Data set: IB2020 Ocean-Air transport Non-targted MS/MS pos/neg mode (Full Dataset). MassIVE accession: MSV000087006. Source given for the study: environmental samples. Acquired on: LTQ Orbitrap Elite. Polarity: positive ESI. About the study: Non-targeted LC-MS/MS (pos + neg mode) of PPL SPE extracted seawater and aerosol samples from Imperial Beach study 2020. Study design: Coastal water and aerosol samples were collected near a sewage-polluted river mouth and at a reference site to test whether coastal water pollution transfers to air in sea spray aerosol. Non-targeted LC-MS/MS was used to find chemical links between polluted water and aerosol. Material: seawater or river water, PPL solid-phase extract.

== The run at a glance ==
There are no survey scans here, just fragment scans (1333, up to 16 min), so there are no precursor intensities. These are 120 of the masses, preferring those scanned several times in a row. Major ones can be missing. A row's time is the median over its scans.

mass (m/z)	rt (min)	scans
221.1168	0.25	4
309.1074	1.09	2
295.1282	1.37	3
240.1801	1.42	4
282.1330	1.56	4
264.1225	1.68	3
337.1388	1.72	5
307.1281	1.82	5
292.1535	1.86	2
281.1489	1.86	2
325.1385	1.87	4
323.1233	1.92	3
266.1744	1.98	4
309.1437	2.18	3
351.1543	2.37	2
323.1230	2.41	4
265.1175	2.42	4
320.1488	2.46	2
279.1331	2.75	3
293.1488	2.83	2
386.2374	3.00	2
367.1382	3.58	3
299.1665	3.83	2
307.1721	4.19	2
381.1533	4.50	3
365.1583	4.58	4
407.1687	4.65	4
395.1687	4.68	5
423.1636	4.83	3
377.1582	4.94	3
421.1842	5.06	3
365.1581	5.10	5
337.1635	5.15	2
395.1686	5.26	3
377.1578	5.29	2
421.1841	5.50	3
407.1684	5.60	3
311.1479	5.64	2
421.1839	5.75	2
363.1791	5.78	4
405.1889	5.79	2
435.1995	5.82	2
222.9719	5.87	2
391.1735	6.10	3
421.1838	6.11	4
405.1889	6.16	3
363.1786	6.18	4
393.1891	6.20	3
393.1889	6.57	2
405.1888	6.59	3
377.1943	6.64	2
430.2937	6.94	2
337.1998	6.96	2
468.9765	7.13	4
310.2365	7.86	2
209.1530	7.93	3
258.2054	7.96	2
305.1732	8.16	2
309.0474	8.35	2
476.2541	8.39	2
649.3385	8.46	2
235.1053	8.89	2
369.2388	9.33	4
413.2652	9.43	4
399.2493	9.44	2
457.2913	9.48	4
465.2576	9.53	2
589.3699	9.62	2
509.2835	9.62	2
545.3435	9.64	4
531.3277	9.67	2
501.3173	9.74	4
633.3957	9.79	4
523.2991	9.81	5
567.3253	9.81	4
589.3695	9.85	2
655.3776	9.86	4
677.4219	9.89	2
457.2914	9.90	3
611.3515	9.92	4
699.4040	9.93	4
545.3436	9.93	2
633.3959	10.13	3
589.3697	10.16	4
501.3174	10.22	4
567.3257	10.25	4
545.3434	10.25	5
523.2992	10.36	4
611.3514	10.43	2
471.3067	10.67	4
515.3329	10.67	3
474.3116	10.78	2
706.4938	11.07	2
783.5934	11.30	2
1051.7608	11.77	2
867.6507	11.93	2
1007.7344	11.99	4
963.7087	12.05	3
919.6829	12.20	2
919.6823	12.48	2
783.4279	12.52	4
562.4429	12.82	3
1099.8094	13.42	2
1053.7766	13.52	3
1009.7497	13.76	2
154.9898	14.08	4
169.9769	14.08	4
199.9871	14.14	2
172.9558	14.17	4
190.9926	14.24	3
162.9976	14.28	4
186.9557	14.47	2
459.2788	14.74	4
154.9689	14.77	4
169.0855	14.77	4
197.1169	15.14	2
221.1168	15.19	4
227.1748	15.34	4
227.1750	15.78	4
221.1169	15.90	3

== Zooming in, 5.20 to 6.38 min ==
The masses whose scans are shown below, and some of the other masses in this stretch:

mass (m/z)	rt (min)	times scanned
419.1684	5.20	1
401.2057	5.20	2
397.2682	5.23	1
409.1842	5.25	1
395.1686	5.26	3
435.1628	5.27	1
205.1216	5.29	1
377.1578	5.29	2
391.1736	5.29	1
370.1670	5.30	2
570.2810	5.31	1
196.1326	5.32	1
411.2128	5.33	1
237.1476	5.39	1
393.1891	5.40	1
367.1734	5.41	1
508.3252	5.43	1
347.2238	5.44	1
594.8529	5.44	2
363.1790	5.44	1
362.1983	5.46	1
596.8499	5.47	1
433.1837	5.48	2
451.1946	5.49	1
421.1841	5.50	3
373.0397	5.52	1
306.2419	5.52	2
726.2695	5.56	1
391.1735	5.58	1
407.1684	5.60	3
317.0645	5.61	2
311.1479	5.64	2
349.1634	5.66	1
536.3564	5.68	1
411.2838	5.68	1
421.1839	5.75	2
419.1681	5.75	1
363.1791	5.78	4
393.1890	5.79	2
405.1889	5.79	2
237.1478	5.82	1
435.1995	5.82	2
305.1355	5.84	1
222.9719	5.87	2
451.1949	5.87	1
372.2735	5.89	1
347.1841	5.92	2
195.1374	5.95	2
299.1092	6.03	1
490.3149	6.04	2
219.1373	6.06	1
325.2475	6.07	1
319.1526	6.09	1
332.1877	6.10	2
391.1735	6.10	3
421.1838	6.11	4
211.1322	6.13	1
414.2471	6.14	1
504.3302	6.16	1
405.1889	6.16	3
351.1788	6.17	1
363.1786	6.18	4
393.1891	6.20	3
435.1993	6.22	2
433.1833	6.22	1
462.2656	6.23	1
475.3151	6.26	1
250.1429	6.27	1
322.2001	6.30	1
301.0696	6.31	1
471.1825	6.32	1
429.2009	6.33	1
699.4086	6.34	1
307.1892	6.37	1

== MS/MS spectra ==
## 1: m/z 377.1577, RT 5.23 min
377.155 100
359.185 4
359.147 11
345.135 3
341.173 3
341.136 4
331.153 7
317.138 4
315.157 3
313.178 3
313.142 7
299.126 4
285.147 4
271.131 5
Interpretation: Composition C20H25O7+; not identified further.
Peaks:
- 271.131: C17H19O3+ loss of C3H6O4
- 285.147: C18H21O3+ loss of C2H4O4
- 299.126: C18H19O4+ loss of C2H6O3
- 313.142: C19H21O4+ loss of CH2O2 + H2O
- 315.157: C19H23O4+ loss of CH2O3
- 331.153: C19H23O5+ loss of CH2O2
- 341.136: C20H21O5+ loss of 2 H2O
- 359.147: C20H23O6+ loss of H2O
- 377.155: C20H25O7+ (precursor)

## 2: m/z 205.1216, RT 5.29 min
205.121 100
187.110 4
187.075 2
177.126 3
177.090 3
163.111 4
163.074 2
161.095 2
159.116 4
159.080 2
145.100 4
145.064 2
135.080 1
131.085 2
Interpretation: Composition C13H17O2+; not identified further.
Peaks:
- 131.085: C10H11+ loss of C3H6O2
- 135.080: C9H11O+ loss of C4H6O
- 145.064: C10H9O+ loss of C3H8O
- 145.100: C11H13+ loss of C2H4O2
- 159.080: C11H11O+ loss of C2H6O
- 159.116: C12H15+ loss of CH2O2
- 161.095: C11H13O+ loss of C2H4O
- 163.074: C10H11O2+ loss of C3H6
- 163.111: C11H15O+ loss of C2H2O
- 177.090: C11H13O2+ loss of C2H4
- 177.126: C12H17O+ loss of CO
- 187.110: C13H15O+ loss of H2O
- 205.121: C13H17O2+ (precursor)

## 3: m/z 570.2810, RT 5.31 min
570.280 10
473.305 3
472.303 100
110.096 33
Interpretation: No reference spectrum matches. Candidate ion formulas, none certain: C30H45KNO7+, score 0.13. Precursor loses H3PO4 to 472.303. Fragments with one fitting formula: 110.096 C7H12N+.

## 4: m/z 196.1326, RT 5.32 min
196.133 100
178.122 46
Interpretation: Composition C11H18NO2+; not identified further.
Peaks:
- 178.122: C11H16NO+ loss of H2O
- 196.133: C11H18NO2+ (precursor)

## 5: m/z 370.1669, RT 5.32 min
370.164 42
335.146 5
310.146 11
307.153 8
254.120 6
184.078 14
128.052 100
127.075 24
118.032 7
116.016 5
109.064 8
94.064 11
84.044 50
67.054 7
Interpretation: Likely formula C18H27NO5S ([M+H]+, ion C18H28NO5S+).
Peaks:
- 67.054: C5H7+
- 84.044: C4H6NO+
- 94.064: C6H8N+
- 109.064: C7H9O+
- 116.016: C4H6NOS+
- 118.032: C4H8NOS+
- 127.075: C7H11O2+
- 128.052: C6H10NS+
- 184.078: C9H14NOS+ loss of C9H14O4
- 254.120: C13H20NO2S+ loss of C5H8O3
- 310.146: C16H24NO3S+ loss of C2H4O2
- 370.164: C18H28NO5S+ (precursor)

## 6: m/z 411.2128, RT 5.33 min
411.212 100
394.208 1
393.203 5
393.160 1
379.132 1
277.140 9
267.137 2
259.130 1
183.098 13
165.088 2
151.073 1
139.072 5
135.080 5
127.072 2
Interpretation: Likely formula C21H26N6O3 ([M+H]+, ion C21H27N6O3+). Class: Benzene and substituted derivatives.
Peaks:
- 135.080: C9H11O+
- 165.088: C6H9N6+
- 183.098: C6H11N6O+
- 259.130: C16H19O3+ loss of C5H8N6
- 277.140: C12H17N6O2+ loss of C9H10O
- 411.212: C21H27N6O3+ (precursor)
Possible structures for C21H26N6O3 [M+H]+ (probability):
- CC(C)(c1ccc(O)cc1)c1ccc(OCC(O)CNc2nc(N)nc(N)n2)cc1 (in silico), p=0.21
- something else, p=0.79

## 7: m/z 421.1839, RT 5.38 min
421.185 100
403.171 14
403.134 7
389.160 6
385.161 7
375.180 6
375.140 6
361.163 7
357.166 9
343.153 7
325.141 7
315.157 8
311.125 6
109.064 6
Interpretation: Likely formula C22H28O8 ([M+H]+, ion C22H29O8+).
Peaks:
- 109.064: C7H9O+
- 311.125: C19H19O4+
- 315.157: C19H23O4+ loss of C3H6O4
- 325.141: C20H21O4+
- 343.153: C20H23O5+ loss of C2H6O3
- 403.171: C22H27O7+ loss of H2O
- 421.185: C22H29O8+ (precursor)

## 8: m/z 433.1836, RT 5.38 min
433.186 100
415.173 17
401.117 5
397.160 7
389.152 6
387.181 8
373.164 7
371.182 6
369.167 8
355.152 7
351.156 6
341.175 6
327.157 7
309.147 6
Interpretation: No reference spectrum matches. No formula scored well. Precursor loses H2O to 415.173, 2 H2O to 397.160, CH2O2 + H2O to 369.167.

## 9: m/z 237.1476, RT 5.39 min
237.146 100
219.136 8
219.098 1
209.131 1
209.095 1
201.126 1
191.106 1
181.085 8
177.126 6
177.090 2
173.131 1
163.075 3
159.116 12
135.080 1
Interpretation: Composition C14H21O3+; not identified further.
Peaks:
- 135.080: C9H11O+ loss of C5H10O2
- 159.116: C12H15+ loss of C2H6O3
- 163.075: C10H11O2+ loss of C4H10O
- 173.131: C13H17+ loss of CH2O2 + H2O
- 177.090: C11H13O2+ loss of C3H8O
- 177.126: C12H17O+ loss of C2H4O2
- 181.085: C10H13O3+ loss of C4H8
- 191.106: C12H15O2+ loss of C2H6O
- 201.126: C14H17O+ loss of 2 H2O
- 219.136: C14H19O2+ loss of H2O
- 237.146: C14H21O3+ (precursor)

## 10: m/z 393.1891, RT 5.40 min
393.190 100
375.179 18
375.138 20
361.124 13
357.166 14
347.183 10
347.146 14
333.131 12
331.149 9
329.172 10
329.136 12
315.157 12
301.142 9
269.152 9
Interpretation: Likely formula C21H28O7 ([M+H]+, ion C21H29O7+).
Peaks:
- 269.152: C18H21O2+ loss of C3H8O5
- 301.142: C18H21O4+ loss of C3H8O3
- 315.157: C19H23O4+ loss of C2H6O3
- 329.136: C19H21O5+
- 329.172: C20H25O4+ loss of CH2O2 + H2O
- 333.131: C18H21O6+ loss of C3H8O
- 347.146: C19H23O6+ loss of C2H6O
- 347.183: C20H27O5+ loss of CH2O2
- 393.190: C21H29O7+ (precursor)

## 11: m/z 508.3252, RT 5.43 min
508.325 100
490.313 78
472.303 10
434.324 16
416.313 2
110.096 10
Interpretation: Composition C28H46NO7+; not identified further.
Peaks:
- 110.096: C7H12N+
- 434.324: C26H44NO4+ loss of C2H2O3
- 472.303: C28H42NO5+ loss of 2 H2O
- 490.313: C28H44NO6+ loss of H2O
- 508.325: C28H46NO7+ (precursor)

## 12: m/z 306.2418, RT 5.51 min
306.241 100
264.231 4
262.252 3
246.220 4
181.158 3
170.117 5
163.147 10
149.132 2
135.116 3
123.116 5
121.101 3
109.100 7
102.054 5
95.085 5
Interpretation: Composition C19H32NO2+; not identified further.
Peaks:
- 95.085: C7H11+
- 102.054: C4H8NO2+
- 109.100: C8H13+ loss of C11H19NO2
- 121.101: C9H13+ loss of C10H19NO2
- 123.116: C9H15+ loss of C10H17NO2
- 135.116: C10H15+ loss of C9H17NO2
- 149.132: C11H17+ loss of C8H15NO2
- 163.147: C12H19+ loss of C7H13NO2
- 170.117: C9H16NO2+ loss of C10H16
- 181.158: C12H21O+ loss of C7H11NO
- 246.220: C17H28N+ loss of C2H4O2
- 262.252: C18H32N+ loss of CO2
- 264.231: C17H30NO+ loss of C2H2O
- 306.241: C19H32NO2+ (precursor)

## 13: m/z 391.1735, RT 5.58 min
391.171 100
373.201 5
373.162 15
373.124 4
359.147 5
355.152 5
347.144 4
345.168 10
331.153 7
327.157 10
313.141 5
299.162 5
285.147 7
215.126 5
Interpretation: Likely formula C21H26O7 ([M+H]+, ion C21H27O7+).
Peaks:
- 215.126: C11H19O4+ loss of C10H8O3
- 285.147: C18H21O3+ loss of C3H6O4
- 299.162: C19H23O3+ loss of C2H4O4
- 313.141: C19H21O4+ loss of C2H6O3
- 327.157: C20H23O4+ loss of CH2O2 + H2O
- 331.153: C19H23O5+ loss of C2H4O2
- 345.168: C20H25O5+ loss of CH2O2
- 355.152: C21H23O5+ loss of 2 H2O
- 359.147: C20H23O6+ loss of CH4O
- 373.162: C21H25O6+ loss of H2O
- 391.171: C21H27O7+ (precursor)

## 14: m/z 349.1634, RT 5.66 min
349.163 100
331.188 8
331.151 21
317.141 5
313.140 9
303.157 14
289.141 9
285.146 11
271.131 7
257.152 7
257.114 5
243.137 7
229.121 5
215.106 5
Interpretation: Likely formula C19H24O6 ([M+H]+, ion C19H25O6+).
Peaks:
- 215.106: C14H15O2+ loss of C5H10O4
- 229.121: C15H17O2+ loss of C4H8O4
- 243.137: C16H19O2+ loss of C3H6O4
- 257.152: C17H21O2+ loss of C2H4O4
- 271.131: C17H19O3+ loss of C2H6O3
- 285.146: C18H21O3+ loss of CH2O2 + H2O
- 289.141: C17H21O4+ loss of C2H4O2
- 303.157: C18H23O4+ loss of CH2O2
- 331.151: C19H23O5+ loss of H2O
- 349.163: C19H25O6+ (precursor)

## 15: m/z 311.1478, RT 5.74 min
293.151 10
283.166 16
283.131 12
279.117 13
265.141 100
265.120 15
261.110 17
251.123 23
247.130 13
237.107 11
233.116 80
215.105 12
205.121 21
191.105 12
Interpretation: Likely formula C16H22O6 ([M+H]+, ion C16H23O6+).
Peaks:
- 191.105: C12H15O2+ loss of C4H8O4
- 205.121: C13H17O2+ loss of C3H6O4
- 215.105: C14H15O2+
- 233.116: C14H17O3+ loss of C2H6O3
- 261.110: C15H17O4+
- 265.141: C15H21O4+ loss of CH2O2

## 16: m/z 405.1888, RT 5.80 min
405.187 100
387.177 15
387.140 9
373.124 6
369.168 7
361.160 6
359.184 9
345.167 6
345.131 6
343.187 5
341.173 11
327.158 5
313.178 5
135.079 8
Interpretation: Likely formula C22H28O7 ([M+H]+, ion C22H29O7+). Class: Prenol lipids.
Peaks:
- 135.079: C9H11O+
- 313.178: C20H25O3+ loss of C2H4O4
- 341.173: C21H25O4+ loss of CH2O2 + H2O
- 343.187: C21H27O4+ loss of CH2O3
- 345.131: C19H21O6+ loss of C3H8O
- 345.167: C20H25O5+ loss of C2H4O2
- 359.184: C21H27O5+ loss of CH2O2
- 369.168: C22H25O5+ loss of 2 H2O
- 387.177: C22H27O6+ loss of H2O
- 405.187: C22H29O7+ (precursor)

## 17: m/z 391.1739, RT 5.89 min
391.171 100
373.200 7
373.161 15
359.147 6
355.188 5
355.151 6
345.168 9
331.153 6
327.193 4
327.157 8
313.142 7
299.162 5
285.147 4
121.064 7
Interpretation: Composition C21H27O7+; not identified further.
Peaks:
- 121.064: C8H9O+
- 285.147: C18H21O3+ loss of C3H6O4
- 299.162: C19H23O3+ loss of C2H4O4
- 313.142: C19H21O4+ loss of C2H6O3
- 327.157: C20H23O4+ loss of CH2O2 + H2O
- 345.168: C20H25O5+ loss of CH2O2
- 355.151: C21H23O5+ loss of 2 H2O
- 359.147: C20H23O6+ loss of CH4O
- 373.161: C21H25O6+ loss of H2O
- 391.171: C21H27O7+ (precursor)

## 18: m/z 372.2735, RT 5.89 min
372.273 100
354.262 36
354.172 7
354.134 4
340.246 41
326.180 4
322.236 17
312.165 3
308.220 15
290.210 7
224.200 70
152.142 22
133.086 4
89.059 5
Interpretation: Likely formula C20H37NO5 ([M+H]+, ion C20H38NO5+).
Peaks:
- 152.142: C10H18N+
- 224.200: C14H26NO+ loss of C6H12O4
- 290.210: C18H28NO2+
- 308.220: C18H30NO3+
- 322.236: C19H32NO3+
- 340.246: C19H34NO4+ loss of CH4O
- 354.262: C20H36NO4+ loss of H2O
- 372.273: C20H38NO5+ (precursor)

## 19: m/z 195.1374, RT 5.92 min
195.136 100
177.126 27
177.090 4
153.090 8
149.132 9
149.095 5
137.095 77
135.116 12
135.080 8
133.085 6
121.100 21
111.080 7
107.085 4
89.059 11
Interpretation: Composition C12H19O2+; not identified further.
Peaks:
- 107.085: C8H11+ loss of C4H8O2
- 111.080: C7H11O+ loss of C5H8O
- 121.100: C9H13+ loss of C3H6O2
- 135.080: C9H11O+ loss of C3H8O
- 135.116: C10H15+ loss of C2H4O2
- 137.095: C9H13O+ loss of C3H6O
- 149.095: C10H13O+ loss of C2H6O
- 149.132: C11H17+ loss of CH2O2
- 153.090: C9H13O2+ loss of C3H6
- 177.126: C12H17O+ loss of H2O
- 195.136: C12H19O2+ (precursor)

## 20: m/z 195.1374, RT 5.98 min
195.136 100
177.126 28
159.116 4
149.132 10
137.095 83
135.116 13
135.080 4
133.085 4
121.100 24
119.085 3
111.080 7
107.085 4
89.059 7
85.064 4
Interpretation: Composition C12H19O2+; not identified further.
Peaks:
- 85.064: C5H9O+ loss of C7H10O
- 107.085: C8H11+ loss of C4H8O2
- 111.080: C7H11O+ loss of C5H8O
- 119.085: C9H11+ loss of C3H8O2
- 121.100: C9H13+ loss of C3H6O2
- 135.080: C9H11O+ loss of C3H8O
- 135.116: C10H15+ loss of C2H4O2
- 137.095: C9H13O+ loss of C3H6O
- 149.132: C11H17+ loss of CH2O2
- 159.116: C12H15+ loss of 2 H2O
- 177.126: C12H17O+ loss of H2O
- 195.136: C12H19O2+ (precursor)

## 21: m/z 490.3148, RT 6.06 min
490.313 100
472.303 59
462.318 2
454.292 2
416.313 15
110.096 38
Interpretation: Composition C28H44NO6+; not identified further.
Peaks:
- 110.096: C7H12N+
- 416.313: C26H42NO3+ loss of C2H2O3
- 472.303: C28H42NO5+ loss of H2O
- 490.313: C28H44NO6+ (precursor)
Possible structures for C28H43NO6 [M+H]+ (probability):
- Borrelidin, CC1CC(C)CC(C)C(O)C(C#N)=CC=CCC(C2CCCC2C(=O)O)OC(=O)CC(O)C(C)C1, p=0.14
- something else, p=0.86

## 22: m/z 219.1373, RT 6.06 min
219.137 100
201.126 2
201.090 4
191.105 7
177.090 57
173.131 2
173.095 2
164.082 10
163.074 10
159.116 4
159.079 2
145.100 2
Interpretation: Composition C14H19O2+; not identified further.
Peaks:
- 159.116: C12H15+ loss of C2H4O2
- 163.074: C10H11O2+ loss of C4H8
- 164.082: C10H12O2+•
- 173.131: C13H17+ loss of CH2O2
- 177.090: C11H13O2+ loss of C3H6
- 191.105: C12H15O2+ loss of C2H4
- 219.137: C14H19O2+ (precursor)

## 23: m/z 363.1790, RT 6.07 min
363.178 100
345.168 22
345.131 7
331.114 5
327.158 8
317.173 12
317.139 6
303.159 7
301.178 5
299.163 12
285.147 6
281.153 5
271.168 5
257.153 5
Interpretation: Likely formula C20H26O6 ([M+H]+, ion C20H27O6+).
Peaks:
- 257.153: C17H21O2+ loss of C3H6O4
- 271.168: C18H23O2+ loss of C2H4O4
- 285.147: C18H21O3+ loss of C2H6O3
- 299.163: C19H23O3+ loss of CH2O2 + H2O
- 301.178: C19H25O3+ loss of CH2O3
- 317.173: C19H25O4+ loss of CH2O2
- 327.158: C20H23O4+ loss of 2 H2O
- 345.168: C20H25O5+ loss of H2O
- 363.178: C20H27O6+ (precursor)

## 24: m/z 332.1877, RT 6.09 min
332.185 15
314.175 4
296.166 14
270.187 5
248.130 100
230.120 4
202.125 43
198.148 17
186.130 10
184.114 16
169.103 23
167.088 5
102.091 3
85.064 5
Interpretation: Likely formula C16H29NO4S ([M+H]+, ion C16H30NO4S+).
Peaks:
- 85.064: C5H9O+
- 167.088: C10H15S+ loss of C6H15NO4
- 169.103: C10H17S+ loss of C6H13NO4
- 184.114: C10H18NS+ loss of C6H12O4
- 186.130: C10H20NS+ loss of C6H10O4
- 198.148: C11H20NO2+ loss of C5H10O2S
- 202.125: C10H20NOS+ loss of C6H10O3
- 230.120: C11H20NO2S+ loss of C5H10O2
- 248.130: C11H22NO3S+ loss of C5H8O
- 270.187: C15H28NOS+ loss of CH2O3
- 296.166: C16H26NO2S+ loss of 2 H2O
- 332.185: C16H30NO4S+ (precursor)

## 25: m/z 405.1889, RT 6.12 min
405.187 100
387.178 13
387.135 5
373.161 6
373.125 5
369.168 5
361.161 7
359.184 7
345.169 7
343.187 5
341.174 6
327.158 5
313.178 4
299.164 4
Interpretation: Likely formula C22H28O7 ([M+H]+, ion C22H29O7+). Class: Prenol lipids.
Peaks:
- 313.178: C20H25O3+ loss of C2H4O4
- 343.187: C21H27O4+ loss of CH2O3
- 359.184: C21H27O5+ loss of CH2O2
- 361.161: C20H25O6+ loss of C2H4O
- 369.168: C22H25O5+ loss of 2 H2O
- 387.178: C22H27O6+ loss of H2O
- 405.187: C22H29O7+ (precursor)

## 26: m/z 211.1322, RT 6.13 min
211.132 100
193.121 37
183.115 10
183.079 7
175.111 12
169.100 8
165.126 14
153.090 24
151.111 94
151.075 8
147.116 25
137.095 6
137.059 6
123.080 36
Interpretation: Composition C12H19O3+; not identified further.
Peaks:
- 123.080: C8H11O+ loss of C4H8O2
- 137.059: C8H9O2+ loss of C4H10O
- 137.095: C9H13O+ loss of C3H6O2
- 147.116: C11H15+ loss of CH2O2 + H2O
- 151.075: C9H11O2+ loss of C3H8O
- 151.111: C10H15O+ loss of C2H4O2
- 153.090: C9H13O2+ loss of C3H6O
- 165.126: C11H17O+ loss of CH2O2
- 175.111: C12H15O+ loss of 2 H2O
- 193.121: C12H17O2+ loss of H2O
- 211.132: C12H19O3+ (precursor)

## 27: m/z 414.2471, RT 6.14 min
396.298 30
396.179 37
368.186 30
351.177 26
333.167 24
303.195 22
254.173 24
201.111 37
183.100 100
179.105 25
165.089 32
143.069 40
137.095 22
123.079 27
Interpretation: Composition C21H36NO7+; not identified further.
Peaks:
- 123.079: C8H11O+
- 137.095: C9H13O+
- 143.069: C7H11O3+
- 165.089: C10H13O2+
- 179.105: C11H15O2+
- 183.100: C10H15O3+
- 201.111: C10H17O4+
- 254.173: C14H24NO3+ loss of C7H12O4
- 333.167: C19H25O5+
- 351.177: C19H27O6+

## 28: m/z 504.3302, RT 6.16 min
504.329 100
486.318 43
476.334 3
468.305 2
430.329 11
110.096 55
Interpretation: Likely formula C29H45NO6 ([M+H]+, ion C29H46NO6+).
Peaks:
- 110.096: C7H12N+
- 430.329: C27H44NO3+ loss of C2H2O3
- 476.334: C28H46NO5+ loss of CO
- 486.318: C29H44NO5+ loss of H2O
- 504.329: C29H46NO6+ (precursor)

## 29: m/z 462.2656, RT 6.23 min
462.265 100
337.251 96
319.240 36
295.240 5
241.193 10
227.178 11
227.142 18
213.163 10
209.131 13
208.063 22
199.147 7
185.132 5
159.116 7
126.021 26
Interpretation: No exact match. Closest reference: Taurodeoxycholic acid, CC(CCC(=O)NCCS(=O)(=O)O)C1CCC2C3CCC4CC(O)CCC4(C)C3CC(O)C12C ([M+H-2H2O]+ 464.2829), shifted by -2.0157 (-H2). (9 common, 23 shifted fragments) Ion formula C26H40NO4S+. The link is tentative.
Peaks:
- 126.021: C2H8NO3S+
- 159.116: C12H15+
- 185.132: C14H17+
- 199.147: C15H19+
- 208.063: C7H14NO4S+
- 209.131: C16H17+
- 213.163: C16H21+
- 227.142: C16H19O+
- 227.178: C17H23+
- 241.193: C18H25+
- 319.240: C24H31+
- 337.251: C24H33O+ loss of C2H7NO3S
- 462.265: C26H40NO4S+ (precursor)

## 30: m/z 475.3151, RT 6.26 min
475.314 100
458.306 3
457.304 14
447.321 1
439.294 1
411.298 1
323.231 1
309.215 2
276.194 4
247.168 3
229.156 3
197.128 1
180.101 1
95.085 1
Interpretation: Composition C27H43N2O5+; not identified further.
Peaks:
- 95.085: C7H11+
- 180.101: C10H14NO2+
- 197.128: C10H17N2O2+
- 247.168: C16H23O2+
- 276.194: C17H26NO2+ loss of C10H17NO3
- 309.215: C17H29N2O3+ loss of C10H14O2
- 323.231: C18H31N2O3+ loss of C9H12O2
- 411.298: C26H39N2O2+ loss of CH2O2 + H2O
- 439.294: C27H39N2O3+ loss of 2 H2O
- 457.304: C27H41N2O4+ loss of H2O
- 475.314: C27H43N2O5+ (precursor)

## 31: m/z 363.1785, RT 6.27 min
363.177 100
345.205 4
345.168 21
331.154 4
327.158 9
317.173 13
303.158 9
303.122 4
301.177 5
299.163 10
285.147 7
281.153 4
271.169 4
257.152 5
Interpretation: Likely formula C20H26O6 ([M+H]+, ion C20H27O6+).
Peaks:
- 257.152: C17H21O2+ loss of C3H6O4
- 281.153: C19H21O2+
- 285.147: C18H21O3+ loss of C2H6O3
- 299.163: C19H23O3+ loss of CH2O2 + H2O
- 301.177: C19H25O3+ loss of CH2O3
- 303.158: C18H23O4+ loss of C2H4O2
- 317.173: C19H25O4+ loss of CH2O2
- 327.158: C20H23O4+ loss of 2 H2O
- 345.168: C20H25O5+ loss of H2O
- 363.177: C20H27O6+ (precursor)

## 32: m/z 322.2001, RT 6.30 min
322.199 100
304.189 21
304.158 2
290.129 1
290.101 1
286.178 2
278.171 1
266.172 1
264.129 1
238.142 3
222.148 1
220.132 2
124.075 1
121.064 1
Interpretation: Composition C18H28NO4+; not identified further.
Peaks:
- 121.064: C8H9O+
- 124.075: C7H10NO+ loss of C11H18O3
- 220.132: C13H18NO2+ loss of C5H10O2
- 222.148: C13H20NO2+ loss of C5H8O2
- 238.142: C13H20NO3+ loss of C5H8O
- 286.178: C18H24NO2+ loss of 2 H2O
- 304.189: C18H26NO3+ loss of H2O
- 322.199: C18H28NO4+ (precursor)

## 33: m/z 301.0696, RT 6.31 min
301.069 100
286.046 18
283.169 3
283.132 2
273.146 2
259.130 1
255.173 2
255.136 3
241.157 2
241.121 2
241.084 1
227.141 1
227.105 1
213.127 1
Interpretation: Composition C16H13O6+; not identified further. Class: Flavonoids.
Peaks:
- 286.046: C15H10O6+•
- 301.069: C16H13O6+ (precursor)

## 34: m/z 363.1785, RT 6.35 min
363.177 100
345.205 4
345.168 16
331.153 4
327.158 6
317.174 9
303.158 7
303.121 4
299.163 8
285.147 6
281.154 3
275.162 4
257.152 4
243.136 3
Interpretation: Likely formula C20H26O6 ([M+H]+, ion C20H27O6+).
Peaks:
- 243.136: C16H19O2+ loss of C4H8O4
- 257.152: C17H21O2+ loss of C3H6O4
- 275.162: C17H23O3+ loss of C3H4O3
- 285.147: C18H21O3+ loss of C2H6O3
- 299.163: C19H23O3+ loss of CH2O2 + H2O
- 303.121: C17H19O5+ loss of C3H8O
- 303.158: C18H23O4+ loss of C2H4O2
- 317.174: C19H25O4+ loss of CH2O2
- 327.158: C20H23O4+ loss of 2 H2O
- 331.153: C19H23O5+ loss of CH4O
- 345.168: C20H25O5+ loss of H2O
- 363.177: C20H27O6+ (precursor)

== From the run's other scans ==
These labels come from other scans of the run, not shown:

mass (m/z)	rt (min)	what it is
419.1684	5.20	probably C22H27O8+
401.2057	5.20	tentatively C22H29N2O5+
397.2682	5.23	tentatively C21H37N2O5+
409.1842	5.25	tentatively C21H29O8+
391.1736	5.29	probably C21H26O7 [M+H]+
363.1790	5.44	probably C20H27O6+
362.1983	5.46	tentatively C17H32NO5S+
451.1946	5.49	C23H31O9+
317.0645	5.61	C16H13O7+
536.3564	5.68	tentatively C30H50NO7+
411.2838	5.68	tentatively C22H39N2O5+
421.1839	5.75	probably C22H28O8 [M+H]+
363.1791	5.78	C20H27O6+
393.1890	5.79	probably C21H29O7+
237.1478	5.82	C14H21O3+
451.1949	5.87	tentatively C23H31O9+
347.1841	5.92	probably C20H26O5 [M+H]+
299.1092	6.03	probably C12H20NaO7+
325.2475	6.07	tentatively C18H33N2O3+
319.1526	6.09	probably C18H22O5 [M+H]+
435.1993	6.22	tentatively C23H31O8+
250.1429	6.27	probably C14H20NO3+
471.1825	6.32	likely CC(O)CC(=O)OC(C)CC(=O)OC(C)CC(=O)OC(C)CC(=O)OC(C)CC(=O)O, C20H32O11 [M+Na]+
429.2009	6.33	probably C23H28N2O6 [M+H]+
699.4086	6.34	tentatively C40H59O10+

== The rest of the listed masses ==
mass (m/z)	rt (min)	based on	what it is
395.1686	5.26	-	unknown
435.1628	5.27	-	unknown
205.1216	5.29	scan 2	C13H17O2+
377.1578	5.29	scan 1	C20H25O7+
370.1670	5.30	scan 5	probably C18H27NO5S [M+H]+
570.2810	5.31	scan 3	unknown
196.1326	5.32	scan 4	C11H18NO2+
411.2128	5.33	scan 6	probably C21H26N6O3 [M+H]+
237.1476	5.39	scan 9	C14H21O3+
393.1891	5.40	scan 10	probably C21H28O7 [M+H]+
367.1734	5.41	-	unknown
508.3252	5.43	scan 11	C28H46NO7+
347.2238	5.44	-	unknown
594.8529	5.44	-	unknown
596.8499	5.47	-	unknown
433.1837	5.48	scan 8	unknown
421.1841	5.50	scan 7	probably C22H28O8 [M+H]+
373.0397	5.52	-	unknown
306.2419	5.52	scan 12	C19H32NO2+
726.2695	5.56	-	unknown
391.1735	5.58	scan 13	probably C21H26O7 [M+H]+
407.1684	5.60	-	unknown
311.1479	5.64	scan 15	probably C16H22O6 [M+H]+
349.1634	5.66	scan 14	probably C19H24O6 [M+H]+
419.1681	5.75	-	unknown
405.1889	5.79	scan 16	probably C22H28O7 [M+H]+
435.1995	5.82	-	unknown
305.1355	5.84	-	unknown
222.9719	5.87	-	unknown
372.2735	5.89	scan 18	probably C20H37NO5 [M+H]+
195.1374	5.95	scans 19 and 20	C12H19O2+
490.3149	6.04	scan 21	C28H44NO6+
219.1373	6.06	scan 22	C14H19O2+
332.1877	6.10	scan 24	probably C16H29NO4S [M+H]+
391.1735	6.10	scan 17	C21H27O7+
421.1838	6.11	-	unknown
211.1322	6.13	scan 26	C12H19O3+
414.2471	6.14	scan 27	C21H36NO7+
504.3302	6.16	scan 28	probably C29H45NO6 [M+H]+
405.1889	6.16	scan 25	probably C22H28O7 [M+H]+
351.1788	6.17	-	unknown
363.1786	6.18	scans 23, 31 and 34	probably C20H26O6 [M+H]+
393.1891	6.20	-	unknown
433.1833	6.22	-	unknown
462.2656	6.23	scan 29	C26H40NO4S+
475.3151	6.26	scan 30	C27H43N2O5+
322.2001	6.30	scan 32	C18H28NO4+
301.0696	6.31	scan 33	C16H13O6+
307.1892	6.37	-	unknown